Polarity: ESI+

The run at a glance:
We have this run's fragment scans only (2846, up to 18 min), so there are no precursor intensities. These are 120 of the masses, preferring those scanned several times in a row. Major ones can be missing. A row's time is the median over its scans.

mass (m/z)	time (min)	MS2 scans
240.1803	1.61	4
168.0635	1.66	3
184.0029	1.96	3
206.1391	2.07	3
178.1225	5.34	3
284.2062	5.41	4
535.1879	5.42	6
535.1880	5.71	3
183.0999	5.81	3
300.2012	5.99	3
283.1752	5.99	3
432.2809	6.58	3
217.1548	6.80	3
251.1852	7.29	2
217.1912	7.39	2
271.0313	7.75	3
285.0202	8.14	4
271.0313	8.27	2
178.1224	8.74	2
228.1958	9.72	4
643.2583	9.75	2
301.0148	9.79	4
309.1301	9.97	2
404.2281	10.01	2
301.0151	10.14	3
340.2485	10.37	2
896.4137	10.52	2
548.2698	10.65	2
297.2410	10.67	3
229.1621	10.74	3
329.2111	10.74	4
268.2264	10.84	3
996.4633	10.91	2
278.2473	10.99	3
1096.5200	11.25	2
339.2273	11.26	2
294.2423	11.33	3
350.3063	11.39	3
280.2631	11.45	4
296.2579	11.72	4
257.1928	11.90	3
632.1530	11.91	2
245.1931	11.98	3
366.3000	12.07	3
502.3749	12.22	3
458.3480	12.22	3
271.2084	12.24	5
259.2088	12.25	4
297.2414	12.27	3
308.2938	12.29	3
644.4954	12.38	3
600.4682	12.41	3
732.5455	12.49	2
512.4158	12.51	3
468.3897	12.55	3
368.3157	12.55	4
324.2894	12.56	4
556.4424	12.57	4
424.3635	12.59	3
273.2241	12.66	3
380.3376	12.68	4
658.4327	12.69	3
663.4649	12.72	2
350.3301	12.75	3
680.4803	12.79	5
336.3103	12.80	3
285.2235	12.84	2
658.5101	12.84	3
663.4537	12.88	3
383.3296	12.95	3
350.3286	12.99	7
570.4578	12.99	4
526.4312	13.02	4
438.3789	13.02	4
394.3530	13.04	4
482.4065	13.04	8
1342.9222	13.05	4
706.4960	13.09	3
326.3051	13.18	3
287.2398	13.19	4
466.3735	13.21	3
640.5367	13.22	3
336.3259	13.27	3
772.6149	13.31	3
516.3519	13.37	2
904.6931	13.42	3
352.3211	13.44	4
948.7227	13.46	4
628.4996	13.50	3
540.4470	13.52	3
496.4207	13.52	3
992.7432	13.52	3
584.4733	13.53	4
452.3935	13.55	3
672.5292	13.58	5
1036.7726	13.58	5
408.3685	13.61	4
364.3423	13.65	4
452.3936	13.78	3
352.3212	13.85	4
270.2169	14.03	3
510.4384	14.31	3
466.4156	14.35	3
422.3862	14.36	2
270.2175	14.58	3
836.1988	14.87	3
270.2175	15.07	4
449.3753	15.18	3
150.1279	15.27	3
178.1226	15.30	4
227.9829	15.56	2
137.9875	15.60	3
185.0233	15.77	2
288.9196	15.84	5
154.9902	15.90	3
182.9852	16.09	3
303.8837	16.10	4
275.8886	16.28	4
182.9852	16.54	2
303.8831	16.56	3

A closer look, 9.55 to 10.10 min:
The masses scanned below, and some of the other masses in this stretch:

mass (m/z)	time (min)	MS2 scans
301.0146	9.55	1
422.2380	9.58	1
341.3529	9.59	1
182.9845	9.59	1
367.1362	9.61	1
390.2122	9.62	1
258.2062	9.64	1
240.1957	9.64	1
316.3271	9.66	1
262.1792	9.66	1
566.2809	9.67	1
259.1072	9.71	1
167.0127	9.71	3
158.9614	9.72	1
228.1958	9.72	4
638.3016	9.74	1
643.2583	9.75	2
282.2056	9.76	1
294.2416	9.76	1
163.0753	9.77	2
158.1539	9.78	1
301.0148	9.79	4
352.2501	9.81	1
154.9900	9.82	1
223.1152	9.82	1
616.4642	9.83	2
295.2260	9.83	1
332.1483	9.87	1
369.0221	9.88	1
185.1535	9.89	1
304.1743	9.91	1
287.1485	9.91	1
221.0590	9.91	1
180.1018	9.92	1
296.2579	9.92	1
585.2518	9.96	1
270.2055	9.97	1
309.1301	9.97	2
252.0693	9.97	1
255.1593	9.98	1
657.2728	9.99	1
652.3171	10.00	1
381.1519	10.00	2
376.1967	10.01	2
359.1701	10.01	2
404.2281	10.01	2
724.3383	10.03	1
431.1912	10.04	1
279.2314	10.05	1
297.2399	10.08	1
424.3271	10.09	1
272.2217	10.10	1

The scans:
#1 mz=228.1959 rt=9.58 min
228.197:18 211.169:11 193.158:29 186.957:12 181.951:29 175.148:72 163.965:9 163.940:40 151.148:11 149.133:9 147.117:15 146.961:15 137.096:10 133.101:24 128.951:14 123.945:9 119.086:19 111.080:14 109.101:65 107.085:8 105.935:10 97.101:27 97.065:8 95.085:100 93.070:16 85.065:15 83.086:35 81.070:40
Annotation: Ion formula C13H26NO2+; adduct and structure open. Likely class: Fatty Acyls.
Annotated peaks: m/z 81.070 C6H9+ | m/z 83.086 C6H11+ | m/z 85.065 C5H9O+ | m/z 93.070 C7H9+ | m/z 95.085 C7H11+ | m/z 97.065 C6H9O+ | m/z 97.101 C7H13+ | m/z 107.085 C8H11+ | m/z 109.101 C8H13+ | m/z 111.080 C7H11O+ | m/z 119.086 C9H11+ | m/z 133.101 C10H13+ | m/z 147.117 C11H15+ | m/z 149.133 C11H17+ | m/z 151.148 C11H19+ (C2H7NO2 lost) | m/z 175.148 C13H19+ (2 H2O + NH3 lost) | m/z 193.158 C13H21O+ (H2O + NH3 lost) | m/z 211.169 C13H23O2+ (NH3 lost) | m/z 228.197 C13H26NO2+ (precursor)

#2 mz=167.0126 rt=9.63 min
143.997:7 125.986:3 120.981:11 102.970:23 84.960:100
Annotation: Reads as inorganic or metal-containing ion.

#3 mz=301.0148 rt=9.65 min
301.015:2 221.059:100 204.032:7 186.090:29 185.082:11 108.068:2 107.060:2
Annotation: Mass differences fit SO3 to 221.059. Candidate ion formulas, none certain: C10H10ClN4O3S+, score 0.08. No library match.

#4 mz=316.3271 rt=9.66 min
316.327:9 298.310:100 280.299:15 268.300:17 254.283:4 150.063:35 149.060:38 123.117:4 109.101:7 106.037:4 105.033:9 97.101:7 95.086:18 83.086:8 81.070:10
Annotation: Small ions: 109.101 C8H13+, 97.101 C7H13+, 95.086 C7H11+, 83.086 C6H11+, 81.070 C6H9+. No formula scored well. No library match.

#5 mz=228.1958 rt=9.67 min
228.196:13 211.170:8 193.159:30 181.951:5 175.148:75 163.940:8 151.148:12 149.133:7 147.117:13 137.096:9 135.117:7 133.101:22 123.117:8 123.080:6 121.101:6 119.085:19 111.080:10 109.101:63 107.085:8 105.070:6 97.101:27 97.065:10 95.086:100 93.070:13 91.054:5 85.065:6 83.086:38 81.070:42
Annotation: Ion formula C13H26NO2+; adduct and structure open. Likely class: Fatty Acyls.
Annotated peaks: m/z 81.070 C6H9+ | m/z 83.086 C6H11+ | m/z 85.065 C5H9O+ | m/z 91.054 C7H7+ | m/z 93.070 C7H9+ | m/z 95.086 C7H11+ | m/z 97.065 C6H9O+ | m/z 97.101 C7H13+ | m/z 105.070 C8H9+ | m/z 107.085 C8H11+ | m/z 109.101 C8H13+ | m/z 111.080 C7H11O+ | m/z 119.085 C9H11+ | m/z 121.101 C9H13+ | m/z 123.080 C8H11O+ | m/z 123.117 C9H15+ | m/z 133.101 C10H13+ | m/z 135.117 C10H15+ | m/z 147.117 C11H15+ | m/z 149.133 C11H17+ | m/z 151.148 C11H19+ (C2H7NO2 lost) | m/z 175.148 C13H19+ (2 H2O + NH3 lost) | m/z 193.159 C13H21O+ (H2O + NH3 lost) | m/z 211.170 C13H23O2+ (NH3 lost) | m/z 228.196 C13H26NO2+ (precursor)

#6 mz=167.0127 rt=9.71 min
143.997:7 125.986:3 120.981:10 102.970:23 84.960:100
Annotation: Reads as inorganic or metal-containing ion.

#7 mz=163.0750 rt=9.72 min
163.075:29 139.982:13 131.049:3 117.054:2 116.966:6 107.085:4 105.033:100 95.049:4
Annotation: Ion formula C10H11O2+; adduct and structure open.
Annotated peaks: m/z 105.033 C7H5O+ (C3H6O lost) | m/z 163.075 C10H11O2+ (precursor)
Possible structures for C10H10O2 [M+H]+ (probability): 48% Allyl benzoate, C=CCOC(=O)c1ccccc1 | 17% Benzoylacetone, CC(=O)CC(=O)c1ccccc1 | 35% none of these

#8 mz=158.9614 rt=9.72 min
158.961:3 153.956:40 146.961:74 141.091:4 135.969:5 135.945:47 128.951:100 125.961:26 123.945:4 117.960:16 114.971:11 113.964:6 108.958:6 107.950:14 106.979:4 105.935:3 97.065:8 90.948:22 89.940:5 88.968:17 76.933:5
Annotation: Reads as salt cluster ion.

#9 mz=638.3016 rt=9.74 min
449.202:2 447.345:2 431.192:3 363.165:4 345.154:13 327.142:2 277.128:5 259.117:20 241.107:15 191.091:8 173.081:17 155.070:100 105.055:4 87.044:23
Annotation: Likely CC(O)CC(=O)OC(C)CC(=O)OC(C)CC(=O)OC(C)CC(=O)OC(C)CC(=O)OC(C)CC(=O)OC(C)CC(=O)O (C28H44O15, [M+NH4]+). Likely class: Carboxylic acids and derivatives.
Annotated peaks: m/z 87.044 C4H7O2+ | m/z 105.055 C4H9O3+ | m/z 155.070 C8H11O3+ | m/z 173.081 C8H13O4+ | m/z 191.091 C8H15O5+ | m/z 241.107 C12H17O5+ | m/z 259.117 C12H19O6+ | m/z 277.128 C12H21O7+ | m/z 345.154 C16H25O8+ | m/z 363.165 C16H27O9+
Possible structures for C28H44O15 [M+NH4]+ (probability): 75% CC(O)CC(=O)OC(C)CC(=O)OC(C)CC(=O)OC(C)CC(=O)OC(C)CC(=O)OC(C)CC(=O)OC(C)CC(=O)O | 25% none of these

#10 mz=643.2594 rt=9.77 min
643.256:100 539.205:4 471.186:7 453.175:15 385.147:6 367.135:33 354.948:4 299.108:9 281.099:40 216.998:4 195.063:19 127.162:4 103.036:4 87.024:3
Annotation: Appears at about the same time as scan 9, and together they fit one molecule, C28H44O15, as [M+NH4]+ there and [M+Na]+ here. Likely CC(O)CC(=O)OC(C)CC(=O)OC(C)CC(=O)OC(C)CC(=O)OC(C)CC(=O)OC(C)CC(=O)OC(C)CC(=O)O (C28H44O15, [M+Na]+). Likely class: Carboxylic acids and derivatives.
Annotated peaks: m/z 195.063 C8H12NaO4+ | m/z 216.998 C7H5O8+ | m/z 281.099 C12H18NaO6+ | m/z 367.135 C16H24NaO8+ | m/z 453.175 C22H29O10+ | m/z 643.256 C28H44NaO15+ (precursor)
Possible structures for C28H44O15 [M+Na]+ (probability): 78% CC(O)CC(=O)OC(C)CC(=O)OC(C)CC(=O)OC(C)CC(=O)OC(C)CC(=O)OC(C)CC(=O)OC(C)CC(=O)O | 22% none of these

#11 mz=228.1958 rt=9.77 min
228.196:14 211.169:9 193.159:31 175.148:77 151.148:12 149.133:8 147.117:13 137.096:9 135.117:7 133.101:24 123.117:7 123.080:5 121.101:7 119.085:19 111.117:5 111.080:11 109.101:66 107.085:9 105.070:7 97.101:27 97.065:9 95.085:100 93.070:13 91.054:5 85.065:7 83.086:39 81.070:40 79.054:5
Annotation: Ion formula C13H26NO2+; adduct and structure open. Likely class: Fatty Acyls.
Annotated peaks: m/z 79.054 C6H7+ | m/z 81.070 C6H9+ | m/z 83.086 C6H11+ | m/z 85.065 C5H9O+ | m/z 91.054 C7H7+ | m/z 93.070 C7H9+ | m/z 95.085 C7H11+ | m/z 97.065 C6H9O+ | m/z 97.101 C7H13+ | m/z 105.070 C8H9+ | m/z 107.085 C8H11+ | m/z 109.101 C8H13+ | m/z 111.080 C7H11O+ | m/z 111.117 C8H15+ | m/z 119.085 C9H11+ | m/z 121.101 C9H13+ | m/z 123.080 C8H11O+ | m/z 123.117 C9H15+ | m/z 133.101 C10H13+ | m/z 135.117 C10H15+ | m/z 147.117 C11H15+ | m/z 149.133 C11H17+ | m/z 151.148 C11H19+ (C2H7NO2 lost) | m/z 175.148 C13H19+ (2 H2O + NH3 lost) | m/z 193.159 C13H21O+ (H2O + NH3 lost) | m/z 211.169 C13H23O2+ (NH3 lost) | m/z 228.196 C13H26NO2+ (precursor)

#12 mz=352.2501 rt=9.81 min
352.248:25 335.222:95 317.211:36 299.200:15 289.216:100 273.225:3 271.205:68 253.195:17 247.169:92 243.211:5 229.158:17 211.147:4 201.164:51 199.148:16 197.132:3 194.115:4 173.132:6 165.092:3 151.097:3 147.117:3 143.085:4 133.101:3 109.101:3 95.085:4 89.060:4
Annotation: Tentative composition C20H34NO4+.
Annotated peaks: m/z 173.132 C13H17+ | m/z 201.164 C15H21+ | m/z 243.211 C18H27+ | m/z 247.169 C16H23O2+ | m/z 253.195 C19H25+ | m/z 271.205 C19H27O+ | m/z 289.216 C19H29O2+ (CH5NO2 lost) | m/z 299.200 C20H27O2+ (2 H2O + NH3 lost) | m/z 317.211 C20H29O3+ (H2O + NH3 lost) | m/z 335.222 C20H31O4+ (NH3 lost) | m/z 352.248 C20H34NO4+ (precursor)

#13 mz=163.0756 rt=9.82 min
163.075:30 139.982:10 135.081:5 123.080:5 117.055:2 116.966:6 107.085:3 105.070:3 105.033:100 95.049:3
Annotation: Ion formula C10H11O2+; adduct and structure open.
Annotated peaks: m/z 105.033 C7H5O+ (C3H6O lost) | m/z 135.081 C9H11O+ (CO lost) | m/z 163.075 C10H11O2+ (precursor)
Possible structures for C10H10O2 [M+H]+ (probability): 48% Allyl benzoate, C=CCOC(=O)c1ccccc1 | 17% Benzoylacetone, CC(=O)CC(=O)c1ccccc1 | 35% none of these

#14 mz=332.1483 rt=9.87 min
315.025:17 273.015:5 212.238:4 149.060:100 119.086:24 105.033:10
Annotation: [M+NH4]+ of C18H18O5; probably Diethylene glycol dibenzoate, O=C(OCCOCCOC(=O)c1ccccc1)c1ccccc1 or a near isomer. Likely class: Benzene and substituted derivatives.
Annotated peaks: m/z 105.033 C7H5O+ | m/z 119.086 C9H11+ | m/z 149.060 C9H9O2+
Possible structures for C18H18O5 [M+NH4]+ (probability): 44% Diethylene glycol dibenzoate, O=C(OCCOCCOC(=O)c1ccccc1)c1ccccc1 | 56% none of these

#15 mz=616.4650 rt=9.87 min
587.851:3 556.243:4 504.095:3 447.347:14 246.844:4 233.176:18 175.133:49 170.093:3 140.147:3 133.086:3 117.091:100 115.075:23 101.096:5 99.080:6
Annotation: [M+NH4]+ of C30H62O11: PPG (10), CC(O)COC(C)COC(C)COC(C)COC(C)COC(C)COC(C)COC(C)COC(C)COC(C)CO, or an isomer much like it. Likely class: Organooxygen compounds.
Annotated peaks: m/z 99.080 C6H11O+ | m/z 101.096 C6H13O+ | m/z 115.075 C6H11O2+ | m/z 117.091 C6H13O2+ | m/z 175.133 C9H19O3+ | m/z 233.176 C12H25O4+
Possible structures for C30H62O11 [M+NH4]+ (probability): 47% PPG (10), CC(O)COC(C)COC(C)COC(C)COC(C)COC(C)COC(C)COC(C)COC(C)COC(C)CO | 10% CC(O)COC(C)COC(C)COC(C)COC(C)COCC(C)OCC(C)OCC(C)OCC(C)OCC(C)O | 43% none of these

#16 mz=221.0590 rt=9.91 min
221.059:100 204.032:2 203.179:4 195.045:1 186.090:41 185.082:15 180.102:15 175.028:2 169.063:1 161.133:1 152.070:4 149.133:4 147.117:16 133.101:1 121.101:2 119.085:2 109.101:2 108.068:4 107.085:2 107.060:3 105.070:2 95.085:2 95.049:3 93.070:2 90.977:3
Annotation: Likely formula C10H9ClN4 ([M+H]+, ion C10H10ClN4+).
Annotated peaks: m/z 93.070 C7H9+ | m/z 105.070 C8H9+ | m/z 107.060 C6H7N2+ | m/z 108.068 C6H8N2+• | m/z 185.082 C10H9N4+ (HCl lost) | m/z 186.090 C10H10N4+• | m/z 204.032 C10H7ClN3+ (NH3 lost) | m/z 221.059 C10H10ClN4+ (precursor)

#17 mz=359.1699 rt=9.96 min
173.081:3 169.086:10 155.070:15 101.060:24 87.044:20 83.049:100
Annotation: Ion formula C17H27O8+; adduct and structure open. Another ion of the same compound would help confirm this.
Annotated peaks: m/z 83.049 C5H7O+ | m/z 87.044 C4H7O2+ | m/z 101.060 C5H9O2+ | m/z 155.070 C8H11O3+ | m/z 169.086 C9H13O3+

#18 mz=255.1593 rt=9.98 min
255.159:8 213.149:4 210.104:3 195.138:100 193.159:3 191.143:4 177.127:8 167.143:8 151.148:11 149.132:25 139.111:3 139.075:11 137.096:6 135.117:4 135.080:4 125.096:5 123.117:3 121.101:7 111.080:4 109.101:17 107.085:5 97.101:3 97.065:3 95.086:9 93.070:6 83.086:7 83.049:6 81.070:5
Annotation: Ion formula C14H23O4+; adduct and structure open.
Annotated peaks: m/z 81.070 C6H9+ | m/z 83.049 C5H7O+ | m/z 83.086 C6H11+ | m/z 93.070 C7H9+ | m/z 95.086 C7H11+ | m/z 107.085 C8H11+ | m/z 109.101 C8H13+ | m/z 121.101 C9H13+ | m/z 125.096 C8H13O+ | m/z 135.080 C9H11O+ | m/z 135.117 C10H15+ | m/z 137.096 C9H13O+ | m/z 139.075 C8H11O2+ | m/z 149.132 C11H17+ | m/z 151.148 C11H19+ | m/z 167.143 C11H19O+ (C3H4O3 lost) | m/z 177.127 C12H17O+ (C2H6O3 lost) | m/z 195.138 C12H19O2+ (C2H4O2 lost) | m/z 255.159 C14H23O4+ (precursor)

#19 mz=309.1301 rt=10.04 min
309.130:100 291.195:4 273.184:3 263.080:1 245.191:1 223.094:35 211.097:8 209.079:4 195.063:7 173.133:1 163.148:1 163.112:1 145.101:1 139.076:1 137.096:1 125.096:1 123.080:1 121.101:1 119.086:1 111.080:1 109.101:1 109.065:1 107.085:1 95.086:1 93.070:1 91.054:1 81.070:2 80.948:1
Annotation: Likely formula C14H22O6 ([M+Na]+, ion C14H22NaO6+).
Annotated peaks: m/z 81.070 C6H9+ | m/z 111.080 C7H11O+ | m/z 195.063 C8H12NaO4+ | m/z 209.079 C9H14NaO4+ | m/z 211.097 C11H15O4+ (C3H7NaO2 lost) | m/z 223.094 C10H16NaO4+ (C4H6O2 lost) | m/z 309.130 C14H22NaO6+ (precursor)

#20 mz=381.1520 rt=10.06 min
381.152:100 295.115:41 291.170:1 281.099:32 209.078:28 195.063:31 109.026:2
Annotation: Likely formula C17H26O8 ([M+Na]+, ion C17H26NaO8+).
Annotated peaks: m/z 109.026 C4H6NaO2+ | m/z 195.063 C8H12NaO4+ | m/z 209.078 C9H14NaO4+ | m/z 281.099 C12H18NaO6+ | m/z 295.115 C13H20NaO6+ (C4H6O2 lost) | m/z 381.152 C17H26NaO8+ (precursor)
Possible structures for C17H26O8 [M+Na]+ (probability): 15% CC1CCC(=O)OC(C)CC(=O)OC(C)CC(=O)OC(C)CC(=O)O1 (in silico) | 5% CCC1CC(=O)OC(C)CC(=O)OC(C)CC(=O)OC(C)CC(=O)O1 (in silico) | 80% none of these

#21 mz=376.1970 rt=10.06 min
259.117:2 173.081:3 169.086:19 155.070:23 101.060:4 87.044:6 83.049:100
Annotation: Comes out with scan 20, and together they fit one molecule, C17H26O8, as [M+Na]+ there and [M+NH4]+ here. The ion is then C17H30NO8+.
Annotated peaks: m/z 83.049 C5H7O+ | m/z 87.044 C4H7O2+ | m/z 155.070 C8H11O3+ | m/z 169.086 C9H13O3+
Possible structures for C17H26O8 [M+NH4]+ (probability): 16% CC1CCC(=O)OC(C)CC(=O)OC(C)CC(=O)OC(C)CC(=O)O1 (in silico) | 84% none of these

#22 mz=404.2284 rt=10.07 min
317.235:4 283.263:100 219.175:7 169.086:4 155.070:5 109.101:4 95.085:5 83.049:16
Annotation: Candidate ion formulas, none certain: C20H38NO3S2+, score 0.87. If right, neutral C20H37NO3S2, [M+H]+. If C20H38NO3S2+: fragment formulas: 283.263 C18H35O2+, 219.175 C15H23O+, 155.070 C8H11O3+, 109.101 C8H13+, 95.085 C7H11+, 83.049 C5H7O+. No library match.

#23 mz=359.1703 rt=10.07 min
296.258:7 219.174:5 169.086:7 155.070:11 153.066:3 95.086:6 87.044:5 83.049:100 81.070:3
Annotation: Elutes with scan 20, and together they fit one molecule, C17H26O8, as [M+Na]+ there and [M+H]+ here. So this ion is probably C17H27O8+.
Annotated peaks: m/z 83.049 C5H7O+ | m/z 87.044 C4H7O2+ | m/z 95.086 C7H11+ | m/z 155.070 C8H11O3+ | m/z 169.086 C9H13O3+ | m/z 219.174 C15H23O+

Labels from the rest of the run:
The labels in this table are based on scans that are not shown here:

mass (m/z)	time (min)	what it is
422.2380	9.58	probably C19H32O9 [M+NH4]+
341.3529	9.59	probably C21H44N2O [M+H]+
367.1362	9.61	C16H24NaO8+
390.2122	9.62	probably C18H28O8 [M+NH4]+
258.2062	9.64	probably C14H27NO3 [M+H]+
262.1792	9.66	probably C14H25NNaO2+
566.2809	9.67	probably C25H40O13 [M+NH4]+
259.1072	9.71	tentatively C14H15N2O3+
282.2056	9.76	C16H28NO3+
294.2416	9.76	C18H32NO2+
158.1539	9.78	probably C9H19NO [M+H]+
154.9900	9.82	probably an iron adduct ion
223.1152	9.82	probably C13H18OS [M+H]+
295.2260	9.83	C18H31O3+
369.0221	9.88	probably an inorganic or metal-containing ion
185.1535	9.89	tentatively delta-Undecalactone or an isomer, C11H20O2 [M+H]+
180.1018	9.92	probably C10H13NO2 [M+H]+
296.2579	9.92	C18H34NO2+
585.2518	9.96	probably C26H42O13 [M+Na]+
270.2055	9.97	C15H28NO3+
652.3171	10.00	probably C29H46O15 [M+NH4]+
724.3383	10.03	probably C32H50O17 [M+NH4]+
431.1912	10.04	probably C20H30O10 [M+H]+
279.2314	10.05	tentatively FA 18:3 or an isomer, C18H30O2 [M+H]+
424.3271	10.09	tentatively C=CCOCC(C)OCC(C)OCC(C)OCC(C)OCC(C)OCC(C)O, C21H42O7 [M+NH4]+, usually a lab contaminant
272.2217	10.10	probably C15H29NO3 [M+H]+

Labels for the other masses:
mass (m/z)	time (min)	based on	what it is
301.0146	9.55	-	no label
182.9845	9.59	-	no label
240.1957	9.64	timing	probably [M+H-H2O]+ of the molecule that gives 258.2062 (C14H27NO3)
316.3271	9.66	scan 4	no label
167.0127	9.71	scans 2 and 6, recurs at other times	probably an inorganic or metal-containing ion (perhaps background, or a peak's tail)
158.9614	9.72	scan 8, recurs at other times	probably a salt cluster ion (perhaps background, or a peak's tail)
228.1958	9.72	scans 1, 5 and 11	C13H26NO2+
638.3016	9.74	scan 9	likely CC(O)CC(=O)OC(C)CC(=O)OC(C)CC(=O)OC(C)CC(=O)OC(C)CC(=O)OC(C)CC(=O)OC(C)CC(=O)O, C28H44O15 [M+NH4]+, usually a lab contaminant
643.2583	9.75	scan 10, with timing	probably [M+Na]+ of the molecule that gives 638.3016 (C28H44O15), usually a lab contaminant
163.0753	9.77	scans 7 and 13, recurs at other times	C10H11O2+ (perhaps background, or a peak's tail)
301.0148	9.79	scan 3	no label
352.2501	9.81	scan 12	tentatively C20H34NO4+
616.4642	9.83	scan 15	PPG (10) or an isomer, C30H62O11 [M+NH4]+, usually a lab contaminant
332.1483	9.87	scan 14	likely Diethylene glycol dibenzoate or an isomer, C18H18O5 [M+NH4]+, usually a lab contaminant
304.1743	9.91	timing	probably [M+NH4]+ of the molecule that gives 309.1301 (C14H22O6)
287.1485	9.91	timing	probably [M+H]+ of the molecule that gives 309.1301 (C14H22O6)
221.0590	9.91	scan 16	probably C10H9ClN4 [M+H]+
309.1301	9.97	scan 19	probably C14H22O6 [M+Na]+
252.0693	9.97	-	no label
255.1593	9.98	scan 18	C14H23O4+
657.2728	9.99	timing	probably [M+Na]+ of the molecule that gives 652.3171 (C29H46O15)
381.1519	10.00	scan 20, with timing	probably [M+Na]+ of the molecule that gives 376.1967 (C17H26O8)
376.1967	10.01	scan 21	probably C17H26O8 [M+NH4]+
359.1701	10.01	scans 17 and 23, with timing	probably [M+H]+ of the molecule that gives 376.1967 (C17H26O8)
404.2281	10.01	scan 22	no label
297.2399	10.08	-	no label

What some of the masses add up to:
- At 9.64 min, 2 masses probably come from one molecule, C14H27NO3: 258.2062 [M+H]+ and 240.1957 [M+H-H2O]+.
- At 9.74 min, 2 masses probably come from one molecule, likely CC(O)CC(=O)OC(C)CC(=O)OC(C)CC(=O)OC(C)CC(=O)OC(C)CC(=O)OC(C)CC(=O)OC(C)CC(=O)O (C28H44O15), usually a lab contaminant: 638.3016 [M+NH4]+ and 643.2583 [M+Na]+.
- At 9.97 min, 3 masses probably come from one molecule, C14H22O6: 309.1301 [M+Na]+, 287.1485 [M+H]+ and 304.1743 [M+NH4]+.
- At 10.00 min, 2 masses probably come from one molecule, C29H46O15: 652.3171 [M+NH4]+ and 657.2728 [M+Na]+.
- At 10.01 min, 3 masses probably come from one molecule, C17H26O8: 376.1967 [M+NH4]+, 359.1701 [M+H]+ and 381.1519 [M+Na]+.